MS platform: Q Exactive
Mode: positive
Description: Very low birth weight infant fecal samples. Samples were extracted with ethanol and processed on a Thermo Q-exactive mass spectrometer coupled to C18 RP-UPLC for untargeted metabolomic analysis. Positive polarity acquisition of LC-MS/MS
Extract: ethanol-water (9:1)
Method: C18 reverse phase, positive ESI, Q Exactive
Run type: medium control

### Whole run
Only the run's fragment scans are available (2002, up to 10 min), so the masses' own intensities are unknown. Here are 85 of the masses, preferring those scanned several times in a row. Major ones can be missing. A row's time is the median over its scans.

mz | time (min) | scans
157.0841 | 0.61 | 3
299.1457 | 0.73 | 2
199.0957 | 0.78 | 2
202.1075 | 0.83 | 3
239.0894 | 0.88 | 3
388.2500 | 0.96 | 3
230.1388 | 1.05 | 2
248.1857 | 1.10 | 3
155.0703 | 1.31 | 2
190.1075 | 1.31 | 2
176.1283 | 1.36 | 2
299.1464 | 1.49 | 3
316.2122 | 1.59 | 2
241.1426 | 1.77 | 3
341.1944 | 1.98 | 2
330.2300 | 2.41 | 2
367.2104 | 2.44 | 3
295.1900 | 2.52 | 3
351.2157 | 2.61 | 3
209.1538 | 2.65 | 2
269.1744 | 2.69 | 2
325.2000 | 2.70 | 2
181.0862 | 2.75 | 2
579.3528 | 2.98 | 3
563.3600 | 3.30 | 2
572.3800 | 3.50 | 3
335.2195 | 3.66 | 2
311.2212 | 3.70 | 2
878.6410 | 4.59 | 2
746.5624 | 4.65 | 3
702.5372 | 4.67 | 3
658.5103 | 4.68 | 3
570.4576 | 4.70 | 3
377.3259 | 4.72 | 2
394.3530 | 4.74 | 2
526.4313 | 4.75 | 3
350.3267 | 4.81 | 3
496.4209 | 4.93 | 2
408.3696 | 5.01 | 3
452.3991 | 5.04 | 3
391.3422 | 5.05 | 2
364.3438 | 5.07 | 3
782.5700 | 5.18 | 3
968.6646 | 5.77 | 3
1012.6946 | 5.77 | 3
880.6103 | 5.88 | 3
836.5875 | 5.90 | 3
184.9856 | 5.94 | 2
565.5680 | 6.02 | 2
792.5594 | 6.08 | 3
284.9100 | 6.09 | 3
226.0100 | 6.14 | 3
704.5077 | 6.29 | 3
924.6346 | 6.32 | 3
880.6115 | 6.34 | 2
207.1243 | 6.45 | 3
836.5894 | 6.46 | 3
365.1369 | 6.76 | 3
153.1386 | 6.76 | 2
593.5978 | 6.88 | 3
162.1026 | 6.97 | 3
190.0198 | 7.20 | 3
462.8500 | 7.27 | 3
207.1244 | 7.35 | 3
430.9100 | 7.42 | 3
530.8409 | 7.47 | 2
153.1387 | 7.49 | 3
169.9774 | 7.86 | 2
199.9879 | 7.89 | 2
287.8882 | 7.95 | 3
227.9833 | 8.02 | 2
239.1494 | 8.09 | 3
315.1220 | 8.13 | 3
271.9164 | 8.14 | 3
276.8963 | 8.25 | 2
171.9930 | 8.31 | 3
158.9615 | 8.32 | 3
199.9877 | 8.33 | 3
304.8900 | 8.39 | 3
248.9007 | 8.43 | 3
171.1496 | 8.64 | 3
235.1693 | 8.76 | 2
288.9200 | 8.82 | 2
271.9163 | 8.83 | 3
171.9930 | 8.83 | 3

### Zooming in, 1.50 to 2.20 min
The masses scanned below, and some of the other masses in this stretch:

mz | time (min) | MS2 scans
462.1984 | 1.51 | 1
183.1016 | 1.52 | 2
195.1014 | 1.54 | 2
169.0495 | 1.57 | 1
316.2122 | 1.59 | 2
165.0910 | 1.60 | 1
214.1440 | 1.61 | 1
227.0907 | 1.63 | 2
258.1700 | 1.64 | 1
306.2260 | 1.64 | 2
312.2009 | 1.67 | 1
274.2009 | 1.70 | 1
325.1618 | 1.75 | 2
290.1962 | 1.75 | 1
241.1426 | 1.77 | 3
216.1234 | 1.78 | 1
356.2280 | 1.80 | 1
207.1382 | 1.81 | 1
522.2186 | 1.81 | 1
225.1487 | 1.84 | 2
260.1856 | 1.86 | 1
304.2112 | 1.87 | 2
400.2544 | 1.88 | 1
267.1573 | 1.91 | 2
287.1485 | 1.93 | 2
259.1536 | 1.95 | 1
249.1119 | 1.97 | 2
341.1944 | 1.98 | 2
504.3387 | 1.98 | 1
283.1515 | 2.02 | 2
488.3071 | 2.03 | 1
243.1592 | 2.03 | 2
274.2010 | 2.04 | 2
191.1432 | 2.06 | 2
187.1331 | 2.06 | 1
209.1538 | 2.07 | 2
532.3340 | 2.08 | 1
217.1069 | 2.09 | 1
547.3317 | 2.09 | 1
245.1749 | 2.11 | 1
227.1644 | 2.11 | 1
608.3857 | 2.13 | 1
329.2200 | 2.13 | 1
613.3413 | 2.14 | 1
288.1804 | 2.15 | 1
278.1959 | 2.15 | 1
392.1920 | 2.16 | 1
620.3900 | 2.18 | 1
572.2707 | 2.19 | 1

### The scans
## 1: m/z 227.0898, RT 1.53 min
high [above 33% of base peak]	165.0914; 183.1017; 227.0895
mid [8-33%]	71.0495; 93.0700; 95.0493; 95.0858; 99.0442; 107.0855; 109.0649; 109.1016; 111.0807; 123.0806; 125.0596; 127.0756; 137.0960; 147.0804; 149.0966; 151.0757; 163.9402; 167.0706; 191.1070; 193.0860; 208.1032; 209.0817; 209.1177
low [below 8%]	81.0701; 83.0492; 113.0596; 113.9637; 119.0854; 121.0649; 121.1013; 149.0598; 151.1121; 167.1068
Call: Candidate ion formulas, none certain: C11H15O5+ 0.78. The first would be C11H14O5 as [M+H]+. If C11H15O5+: fragment formulas: 209.0817 C11H13O4+, 183.1017 C10H15O3+, 167.0706 C9H11O3+, 165.0914 C10H13O2+, 151.0757 C9H11O2+, 149.0966 C10H13O+, 149.0598 C9H9O2+, 147.0804 C10H11O+, 137.0960 C9H13O+, 127.0756 C7H11O2+, 125.0596 C7H9O2+, 123.0806 C8H11O+, 121.1013 C9H13+, 121.0649 C8H9O+, 119.0854 C9H11+, 113.0596 C6H9O2+, 111.0807 C7H11O+, 109.1016 C8H13+, 109.0649 C7H9O+, 107.0855 C8H11+, 99.0442 C5H7O2+, 95.0858 C7H11+, 95.0493 C6H7O+, 93.0700 C7H9+, 83.0492 C5H7O+, 81.0701 C6H9+, 71.0495 C4H7O+.

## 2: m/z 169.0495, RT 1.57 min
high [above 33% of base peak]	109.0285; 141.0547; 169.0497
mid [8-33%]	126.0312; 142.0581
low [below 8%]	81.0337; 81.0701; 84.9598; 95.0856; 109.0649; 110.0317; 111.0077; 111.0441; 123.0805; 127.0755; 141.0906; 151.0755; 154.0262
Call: Likely formula C8H8O4 ([M+H]+, ion C8H9O4+).
Peak assignments: 169.0497 C8H9O4+ (precursor); 141.0547 C7H9O3+ loss of CO; 126.0312 C6H6O3+•; 109.0285 C6H5O2+ loss of C2H4O2; 81.0337 C5H5O+ loss of C3H4O3

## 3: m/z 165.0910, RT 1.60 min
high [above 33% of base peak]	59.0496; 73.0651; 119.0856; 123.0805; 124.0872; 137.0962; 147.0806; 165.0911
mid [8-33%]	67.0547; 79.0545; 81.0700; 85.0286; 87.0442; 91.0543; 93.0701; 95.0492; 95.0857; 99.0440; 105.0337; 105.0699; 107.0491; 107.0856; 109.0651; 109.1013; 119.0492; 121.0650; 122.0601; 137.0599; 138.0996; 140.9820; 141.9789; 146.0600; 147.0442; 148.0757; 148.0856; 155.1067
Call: Ion formula C10H13O2+; adduct and structure open.
Peak assignments: 165.0911 C10H13O2+ (precursor); 147.0806 C10H11O+ loss of H2O; 137.0962 C9H13O+ loss of CO; 137.0599 C8H9O2+ loss of C2H4; 123.0805 C8H11O+ loss of C2H2O; 121.0650 C8H9O+ loss of C2H4O; 119.0856 C9H11+ loss of CH2O2; 119.0492 C8H7O+ loss of C2H6O; 109.1013 C8H13+ loss of C2O2; 109.0651 C7H9O+ loss of C3H4O; 107.0856 C8H11+ loss of C2H2O2; 107.0491 C7H7O+ loss of C3H6O; 105.0699 C8H9+ loss of C2H4O2; 105.0337 C7H5O+ loss of C3H8O; 99.0440 C5H7O2+ loss of C5H6; 95.0857 C7H11+ loss of C3H2O2; 95.0492 C6H7O+ loss of C4H6O; 93.0701 C7H9+ loss of C3H4O2; 91.0543 C7H7+ loss of C3H6O2; 87.0442 C4H7O2+ loss of C6H6; 85.0286 C4H5O2+ loss of C6H8; 81.0700 C6H9+ loss of C4H4O2; 79.0545 C6H7+ loss of C4H6O2; 73.0651 C4H9O+ loss of C6H4O; 67.0547 C5H7+ loss of C5H6O2; 59.0496 C3H7O+

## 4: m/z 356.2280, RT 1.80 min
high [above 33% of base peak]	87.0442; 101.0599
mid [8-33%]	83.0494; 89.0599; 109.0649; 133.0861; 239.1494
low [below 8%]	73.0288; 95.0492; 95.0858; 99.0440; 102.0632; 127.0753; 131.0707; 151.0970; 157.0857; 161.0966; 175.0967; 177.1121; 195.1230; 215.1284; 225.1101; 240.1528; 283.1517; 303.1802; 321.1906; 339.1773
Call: Likely formula C15H30O8 ([M+NH4]+, ion C15H34NO8+).
Peak assignments: 303.1802 C15H27O6+ loss of 2 H2O + NH3; 239.1494 C10H23O6+; 177.1121 C8H17O4+; 175.0967 C8H15O4+; 133.0861 C6H13O3+; 131.0707 C6H11O3+; 109.0649 C7H9O+; 101.0599 C5H9O2+; 89.0599 C4H9O2+; 87.0442 C4H7O2+; 83.0494 C5H7O+; 73.0288 C3H5O2+

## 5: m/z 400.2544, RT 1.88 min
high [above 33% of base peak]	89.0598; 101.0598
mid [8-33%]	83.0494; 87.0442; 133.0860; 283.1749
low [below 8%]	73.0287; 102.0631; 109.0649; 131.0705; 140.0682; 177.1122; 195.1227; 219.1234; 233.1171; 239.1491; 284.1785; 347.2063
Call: Likely formula C17H34O9 ([M+NH4]+, ion C17H38NO9+).
Peak assignments: 347.2063 C17H31O7+ loss of 2 H2O + NH3; 283.1749 C12H27O7+; 177.1122 C8H17O4+; 133.0860 C6H13O3+; 131.0705 C6H11O3+; 109.0649 C7H9O+; 101.0598 C5H9O2+; 89.0598 C4H9O2+; 87.0442 C4H7O2+; 83.0494 C5H7O+

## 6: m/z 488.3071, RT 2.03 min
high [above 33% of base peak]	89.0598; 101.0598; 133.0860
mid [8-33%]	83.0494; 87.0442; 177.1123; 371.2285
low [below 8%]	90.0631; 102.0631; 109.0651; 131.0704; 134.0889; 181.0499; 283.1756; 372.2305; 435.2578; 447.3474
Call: Likely formula C21H42O11 ([M+NH4]+, ion C21H46NO11+).
Peak assignments: 371.2285 C16H35O9+; 177.1123 C8H17O4+; 133.0860 C6H13O3+; 101.0598 C5H9O2+; 89.0598 C4H9O2+; 87.0442 C4H7O2+; 83.0494 C5H7O+

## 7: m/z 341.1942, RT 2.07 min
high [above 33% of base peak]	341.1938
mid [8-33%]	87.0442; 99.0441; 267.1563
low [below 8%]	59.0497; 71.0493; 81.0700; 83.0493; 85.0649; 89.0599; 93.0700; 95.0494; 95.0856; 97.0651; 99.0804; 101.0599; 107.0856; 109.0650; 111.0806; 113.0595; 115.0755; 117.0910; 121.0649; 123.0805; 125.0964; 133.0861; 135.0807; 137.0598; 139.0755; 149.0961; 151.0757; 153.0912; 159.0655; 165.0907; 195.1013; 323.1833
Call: Best ion formula, uncertain: C18H29O6+. This scan alone may not settle the call.
Peak assignments: 341.1938 C18H29O6+ (precursor); 195.1013 C11H15O3+; 165.0907 C10H13O2+; 159.0655 C7H11O4+; 153.0912 C9H13O2+; 151.0757 C9H11O2+; 149.0961 C10H13O+; 139.0755 C8H11O2+; 137.0598 C8H9O2+; 135.0807 C9H11O+; 133.0861 C6H13O3+; 125.0964 C8H13O+; 123.0805 C8H11O+; 121.0649 C8H9O+; 117.0910 C6H13O2+; 115.0755 C6H11O2+; 113.0595 C6H9O2+; 111.0806 C7H11O+; 109.0650 C7H9O+; 107.0856 C8H11+; 101.0599 C5H9O2+; 99.0804 C6H11O+; 99.0441 C5H7O2+; 97.0651 C6H9O+; 95.0856 C7H11+; 95.0494 C6H7O+; 93.0700 C7H9+; 89.0599 C4H9O2+; 87.0442 C4H7O2+; 85.0649 C5H9O+; 83.0493 C5H7O+; 81.0700 C6H9+; 71.0493 C4H7O+; 59.0497 C3H7O+

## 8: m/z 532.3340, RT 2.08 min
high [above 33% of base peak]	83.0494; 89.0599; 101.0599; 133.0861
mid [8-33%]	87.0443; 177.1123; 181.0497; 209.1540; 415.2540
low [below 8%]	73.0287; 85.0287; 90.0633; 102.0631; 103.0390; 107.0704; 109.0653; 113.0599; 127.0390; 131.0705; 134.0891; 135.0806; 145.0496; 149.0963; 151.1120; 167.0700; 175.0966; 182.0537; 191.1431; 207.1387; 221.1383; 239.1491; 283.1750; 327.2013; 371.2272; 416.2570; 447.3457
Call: Likely formula C23H46O12 ([M+NH4]+, ion C23H50NO12+).
Peak assignments: 415.2540 C18H39O10+; 209.1540 C13H21O2+; 191.1431 C13H19O+; 181.0497 C9H9O4+; 177.1123 C8H17O4+; 133.0861 C6H13O3+; 131.0705 C6H11O3+; 109.0653 C7H9O+; 101.0599 C5H9O2+; 89.0599 C4H9O2+; 87.0443 C4H7O2+; 83.0494 C5H7O+

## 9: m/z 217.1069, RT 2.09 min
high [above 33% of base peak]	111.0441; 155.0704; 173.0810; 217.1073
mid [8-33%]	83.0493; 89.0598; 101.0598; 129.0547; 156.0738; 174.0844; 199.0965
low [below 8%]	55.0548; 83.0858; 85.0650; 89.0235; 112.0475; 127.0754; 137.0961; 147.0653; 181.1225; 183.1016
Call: [M+H]+ of C10H16O5; best candidate, uncertain: Lactone G (AA-DEG), O=C1CCCCC(=O)OCCOCCO1.
Ranked candidates for C10H16O5 [M+H]+: Lactone G (AA-DEG), O=C1CCCCC(=O)OCCOCCO1 63%; something else 37%
Peak assignments: 217.1073 C10H17O5+ (precursor); 199.0965 C10H15O4+ loss of H2O; 173.0810 C8H13O4+ loss of C2H4O; 155.0704 C8H11O3+ loss of C2H6O2; 129.0547 C6H9O3+ loss of C4H8O2; 127.0754 C7H11O2+ loss of C3H6O3; 111.0441 C6H7O2+; 101.0598 C5H9O2+; 89.0598 C4H9O2+; 85.0650 C5H9O+; 83.0493 C5H7O+; 55.0548 C4H7+

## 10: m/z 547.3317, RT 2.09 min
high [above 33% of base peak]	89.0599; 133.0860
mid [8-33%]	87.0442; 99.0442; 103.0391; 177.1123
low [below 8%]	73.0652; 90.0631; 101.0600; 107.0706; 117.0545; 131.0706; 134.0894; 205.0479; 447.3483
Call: Likely dodecaethylene glycol, OCCOCCOCCOCCOCCOCCOCCOCCOCCOCCOCCOCCO (C24H50O13, [M+H]+). Likely class: Organooxygen compounds.
Ranked candidates for C24H50O13 [M+H]+: dodecaethylene glycol, OCCOCCOCCOCCOCCOCCOCCOCCOCCOCCOCCOCCO 82%; something else 18%
Peak assignments: 177.1123 C8H17O4+ from *CCOCCOCCOCCO; 133.0860 C6H13O3+ from *CCOCCOCCO; 103.0391 C4H7O3+; 99.0442 C5H7O2+; 89.0599 C4H9O2+ from *CCOCCO; 87.0442 C4H7O2+

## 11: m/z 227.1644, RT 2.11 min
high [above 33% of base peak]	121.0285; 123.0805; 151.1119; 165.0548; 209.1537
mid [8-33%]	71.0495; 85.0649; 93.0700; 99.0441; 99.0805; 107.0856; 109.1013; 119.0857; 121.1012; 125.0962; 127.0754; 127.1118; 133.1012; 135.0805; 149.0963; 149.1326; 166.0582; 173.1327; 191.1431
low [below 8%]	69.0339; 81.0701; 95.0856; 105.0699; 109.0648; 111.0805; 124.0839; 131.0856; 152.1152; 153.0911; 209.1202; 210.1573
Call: Likely formula C13H22O3 ([M+H]+, ion C13H23O3+).
Peak assignments: 209.1537 C13H21O2+ loss of H2O; 191.1431 C13H19O+ loss of 2 H2O; 173.1327 C13H17+ loss of 3 H2O; 153.0911 C9H13O2+ loss of C4H10O; 151.1119 C10H15O+ loss of C3H8O2; 149.1326 C11H17+ loss of C2H6O3; 149.0963 C10H13O+; 133.1012 C10H13+; 131.0856 C10H11+; 127.1118 C8H15O+; 127.0754 C7H11O2+; 125.0962 C8H13O+; 123.0805 C8H11O+; 121.1012 C9H13+; 119.0857 C9H11+; 111.0805 C7H11O+; 109.1013 C8H13+; 109.0648 C7H9O+; 107.0856 C8H11+; 105.0699 C8H9+; 99.0805 C6H11O+; 99.0441 C5H7O2+; 95.0856 C7H11+; 93.0700 C7H9+; 85.0649 C5H9O+; 81.0701 C6H9+; 71.0495 C4H7O+; 69.0339 C4H5O+

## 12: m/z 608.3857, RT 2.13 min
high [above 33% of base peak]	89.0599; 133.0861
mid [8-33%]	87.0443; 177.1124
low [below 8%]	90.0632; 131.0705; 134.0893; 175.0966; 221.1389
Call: C26H54O14, [M+NH4]+: HO-PEG13-OH or an isomer (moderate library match). OCCOCCOCCOCCOCCOCCOCCOCCOCCOCCOCCOCCOCCO.
Peak assignments: 221.1389 C10H21O5+; 177.1124 C8H17O4+; 133.0861 C6H13O3+; 89.0599 C4H9O2+; 87.0443 C4H7O2+

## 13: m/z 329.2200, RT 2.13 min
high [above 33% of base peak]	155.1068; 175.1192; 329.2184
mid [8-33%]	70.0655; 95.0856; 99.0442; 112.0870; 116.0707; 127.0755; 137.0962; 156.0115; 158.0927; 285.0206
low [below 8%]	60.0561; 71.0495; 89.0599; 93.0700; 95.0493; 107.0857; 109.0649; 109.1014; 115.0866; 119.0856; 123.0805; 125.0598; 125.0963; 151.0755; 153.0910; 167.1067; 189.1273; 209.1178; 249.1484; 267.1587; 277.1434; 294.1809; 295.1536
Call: Likely formula C15H28N4O4 ([M+H]+, ion C15H29N4O4+).
Peak assignments: 329.2184 C15H29N4O4+ (precursor); 294.1809 C15H24N3O3+ loss of H2O + NH3; 209.1178 C12H17O3+; 189.1273 C13H17O+; 175.1192 C6H15N4O2+; 167.1067 C10H15O2+; 158.0927 C6H12N3O2+; 155.1068 C9H15O2+; 153.0910 C9H13O2+; 151.0755 C9H11O2+; 137.0962 C9H13O+; 127.0755 C7H11O2+; 125.0963 C8H13O+; 125.0598 C7H9O2+; 123.0805 C8H11O+; 119.0856 C9H11+; 116.0707 C5H10NO2+; 115.0866 C5H11N2O+; 112.0870 C5H10N3+; 109.1014 C8H13+; 109.0649 C7H9O+; 107.0857 C8H11+; 99.0442 C5H7O2+; 95.0856 C7H11+; 95.0493 C6H7O+; 93.0700 C7H9+; 71.0495 C4H7O+; 70.0655 C4H8N+

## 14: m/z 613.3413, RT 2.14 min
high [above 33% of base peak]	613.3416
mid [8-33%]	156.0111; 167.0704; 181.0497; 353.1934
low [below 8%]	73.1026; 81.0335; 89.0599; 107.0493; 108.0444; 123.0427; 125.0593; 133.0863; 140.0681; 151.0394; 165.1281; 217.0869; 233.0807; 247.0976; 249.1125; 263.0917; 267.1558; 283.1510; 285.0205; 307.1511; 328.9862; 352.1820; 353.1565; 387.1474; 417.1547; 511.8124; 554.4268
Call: Elutes with scan 12, and the two masses fit one molecule, C26H54O14, as [M+NH4]+ there and [M+Na]+ here. The ion is then C26H54NaO14+.
Peak assignments: 613.3416 C26H54NaO14+ (precursor); 263.0917 C14H15O5+; 249.1125 C14H17O4+; 247.0976 C14H15O4+; 233.0807 C13H13O4+; 217.0869 C13H13O3+; 181.0497 C9H9O4+; 167.0704 C9H11O3+; 165.1281 C11H17O+; 151.0394 C8H7O3+; 133.0863 C6H13O3+; 125.0593 C7H9O2+; 107.0493 C7H7O+; 89.0599 C4H9O2+; 81.0335 C5H5O+

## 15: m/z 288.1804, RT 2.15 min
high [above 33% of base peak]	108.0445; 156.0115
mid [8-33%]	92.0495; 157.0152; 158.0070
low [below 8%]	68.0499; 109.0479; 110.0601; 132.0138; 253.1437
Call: Ion formula C14H26NO5+; adduct and structure open. This scan alone may not settle the call. Much of the strong signal is not assigned to this ion.

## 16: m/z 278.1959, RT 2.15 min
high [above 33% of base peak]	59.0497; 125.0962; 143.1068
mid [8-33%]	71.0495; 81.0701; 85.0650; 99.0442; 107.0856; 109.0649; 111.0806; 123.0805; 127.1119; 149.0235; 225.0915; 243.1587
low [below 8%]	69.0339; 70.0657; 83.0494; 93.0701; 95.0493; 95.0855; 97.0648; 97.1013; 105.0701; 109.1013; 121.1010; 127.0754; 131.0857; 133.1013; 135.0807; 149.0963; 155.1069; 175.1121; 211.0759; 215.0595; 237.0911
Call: Likely formula C13H24O5 ([M+NH4]+, ion C13H28NO5+).
Peak assignments: 243.1587 C13H23O4+ loss of H2O + NH3; 175.1121 C12H15O+; 149.0963 C10H13O+; 143.1068 C8H15O2+; 135.0807 C9H11O+; 133.1013 C10H13+; 131.0857 C10H11+; 127.1119 C8H15O+; 127.0754 C7H11O2+; 125.0962 C8H13O+; 123.0805 C8H11O+; 121.1010 C9H13+; 111.0806 C7H11O+; 109.1013 C8H13+; 109.0649 C7H9O+; 107.0856 C8H11+; 105.0701 C8H9+; 99.0442 C5H7O2+; 97.1013 C7H13+; 97.0648 C6H9O+; 95.0855 C7H11+; 95.0493 C6H7O+; 93.0701 C7H9+; 85.0650 C5H9O+; 83.0494 C5H7O+; 81.0701 C6H9+; 71.0495 C4H7O+; 69.0339 C4H5O+; 59.0497 C3H7O+

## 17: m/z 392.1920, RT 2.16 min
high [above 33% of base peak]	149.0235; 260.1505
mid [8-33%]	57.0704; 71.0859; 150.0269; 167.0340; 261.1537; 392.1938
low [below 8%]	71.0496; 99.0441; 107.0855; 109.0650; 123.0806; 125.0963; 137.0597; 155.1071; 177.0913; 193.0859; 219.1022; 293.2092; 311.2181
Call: Precursor loses C5H8O4 to 260.1505. By mass alone: 71.0859 C5H11+, 57.0704 C4H9+.

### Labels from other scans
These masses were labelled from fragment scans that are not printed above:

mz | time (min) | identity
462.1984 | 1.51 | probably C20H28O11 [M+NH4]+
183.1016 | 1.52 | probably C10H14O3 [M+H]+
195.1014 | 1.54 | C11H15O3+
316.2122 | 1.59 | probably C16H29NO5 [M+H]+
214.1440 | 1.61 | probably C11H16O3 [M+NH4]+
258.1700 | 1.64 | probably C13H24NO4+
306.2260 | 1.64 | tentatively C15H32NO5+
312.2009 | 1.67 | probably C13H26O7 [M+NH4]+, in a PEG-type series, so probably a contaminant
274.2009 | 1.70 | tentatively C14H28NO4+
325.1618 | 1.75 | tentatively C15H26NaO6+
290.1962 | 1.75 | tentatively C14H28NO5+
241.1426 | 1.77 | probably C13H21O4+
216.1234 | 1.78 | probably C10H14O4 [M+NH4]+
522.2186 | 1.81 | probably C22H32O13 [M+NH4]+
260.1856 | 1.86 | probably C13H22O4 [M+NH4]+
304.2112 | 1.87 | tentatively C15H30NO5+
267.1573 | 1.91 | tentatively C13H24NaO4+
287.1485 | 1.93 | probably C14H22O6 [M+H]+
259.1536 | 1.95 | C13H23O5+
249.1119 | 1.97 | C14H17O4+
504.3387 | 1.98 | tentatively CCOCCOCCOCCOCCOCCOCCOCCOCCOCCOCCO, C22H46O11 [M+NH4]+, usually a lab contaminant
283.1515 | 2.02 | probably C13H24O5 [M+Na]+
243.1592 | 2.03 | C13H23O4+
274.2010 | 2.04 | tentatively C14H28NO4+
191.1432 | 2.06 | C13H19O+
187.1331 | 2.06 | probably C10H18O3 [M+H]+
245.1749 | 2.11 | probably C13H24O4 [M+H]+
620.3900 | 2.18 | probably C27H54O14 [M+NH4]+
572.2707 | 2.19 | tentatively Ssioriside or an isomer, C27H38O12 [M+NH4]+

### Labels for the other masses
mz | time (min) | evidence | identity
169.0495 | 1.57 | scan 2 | probably C8H8O4 [M+H]+
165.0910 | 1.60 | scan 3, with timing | probably [M+H-H2O]+ of the molecule that gives 183.1016 (C10H14O3)
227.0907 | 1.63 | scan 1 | unknown
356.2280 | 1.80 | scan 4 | probably C15H30O8 [M+NH4]+, in a PEG-type series, so probably a contaminant
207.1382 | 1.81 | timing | probably [M+H-2H2O]+ of the molecule that gives 260.1856 (C13H22O4)
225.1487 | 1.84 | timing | probably [M+H-H2O]+ of the molecule that gives 260.1856 (C13H22O4)
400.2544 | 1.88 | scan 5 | probably C17H34O9 [M+NH4]+, in a PEG-type series, so probably a contaminant
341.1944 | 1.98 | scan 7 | tentatively C18H29O6+
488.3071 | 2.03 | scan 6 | probably C21H42O11 [M+NH4]+, in a PEG-type series, so probably a contaminant
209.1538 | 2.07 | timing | probably [M+H-2H2O]+ of the molecule that gives 245.1749 (C13H24O4)
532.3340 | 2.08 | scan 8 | probably C23H46O12 [M+NH4]+, in a PEG-type series, so probably a contaminant
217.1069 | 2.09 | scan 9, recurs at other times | tentatively Lactone G (AA-DEG), C10H16O5 [M+H]+, usually a lab contaminant (perhaps background, or a peak's tail)
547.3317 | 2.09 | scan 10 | likely dodecaethylene glycol, C24H50O13 [M+H]+, usually a lab contaminant
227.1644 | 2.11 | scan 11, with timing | probably [M+H-H2O]+ of the molecule that gives 245.1749 (C13H24O4)
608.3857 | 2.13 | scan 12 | tentatively HO-PEG13-OH or an isomer, C26H54O14 [M+NH4]+, usually a lab contaminant
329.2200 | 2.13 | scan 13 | probably C15H28N4O4 [M+H]+
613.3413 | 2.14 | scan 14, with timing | probably [M+Na]+ of the molecule that gives 608.3857 (tentatively HO-PEG13-OH or an isomer), usually a lab contaminant
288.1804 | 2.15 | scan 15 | probably C14H26NO5+ (the spectrum may be mixed)
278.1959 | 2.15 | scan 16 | probably C13H24O5 [M+NH4]+
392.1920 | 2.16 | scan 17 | unknown

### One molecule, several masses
- At 1.52 min, 2 masses probably come from one molecule, C10H14O3: 183.1016 [M+H]+ and 165.0910 [M+H-H2O]+.
- At 1.86 min, 3 masses probably come from one molecule, C13H22O4: 260.1856 [M+NH4]+, 225.1487 [M+H-H2O]+ and 207.1382 [M+H-2H2O]+.
- At 2.11 min, 3 masses probably come from one molecule, C13H24O4: 245.1749 [M+H]+, 227.1644 [M+H-H2O]+ and 209.1538 [M+H-2H2O]+.
- At 2.13 min, 2 masses probably come from one molecule, tentatively HO-PEG13-OH or an isomer (C26H54O14), usually a lab contaminant: 608.3857 [M+NH4]+ and 613.3413 [M+Na]+.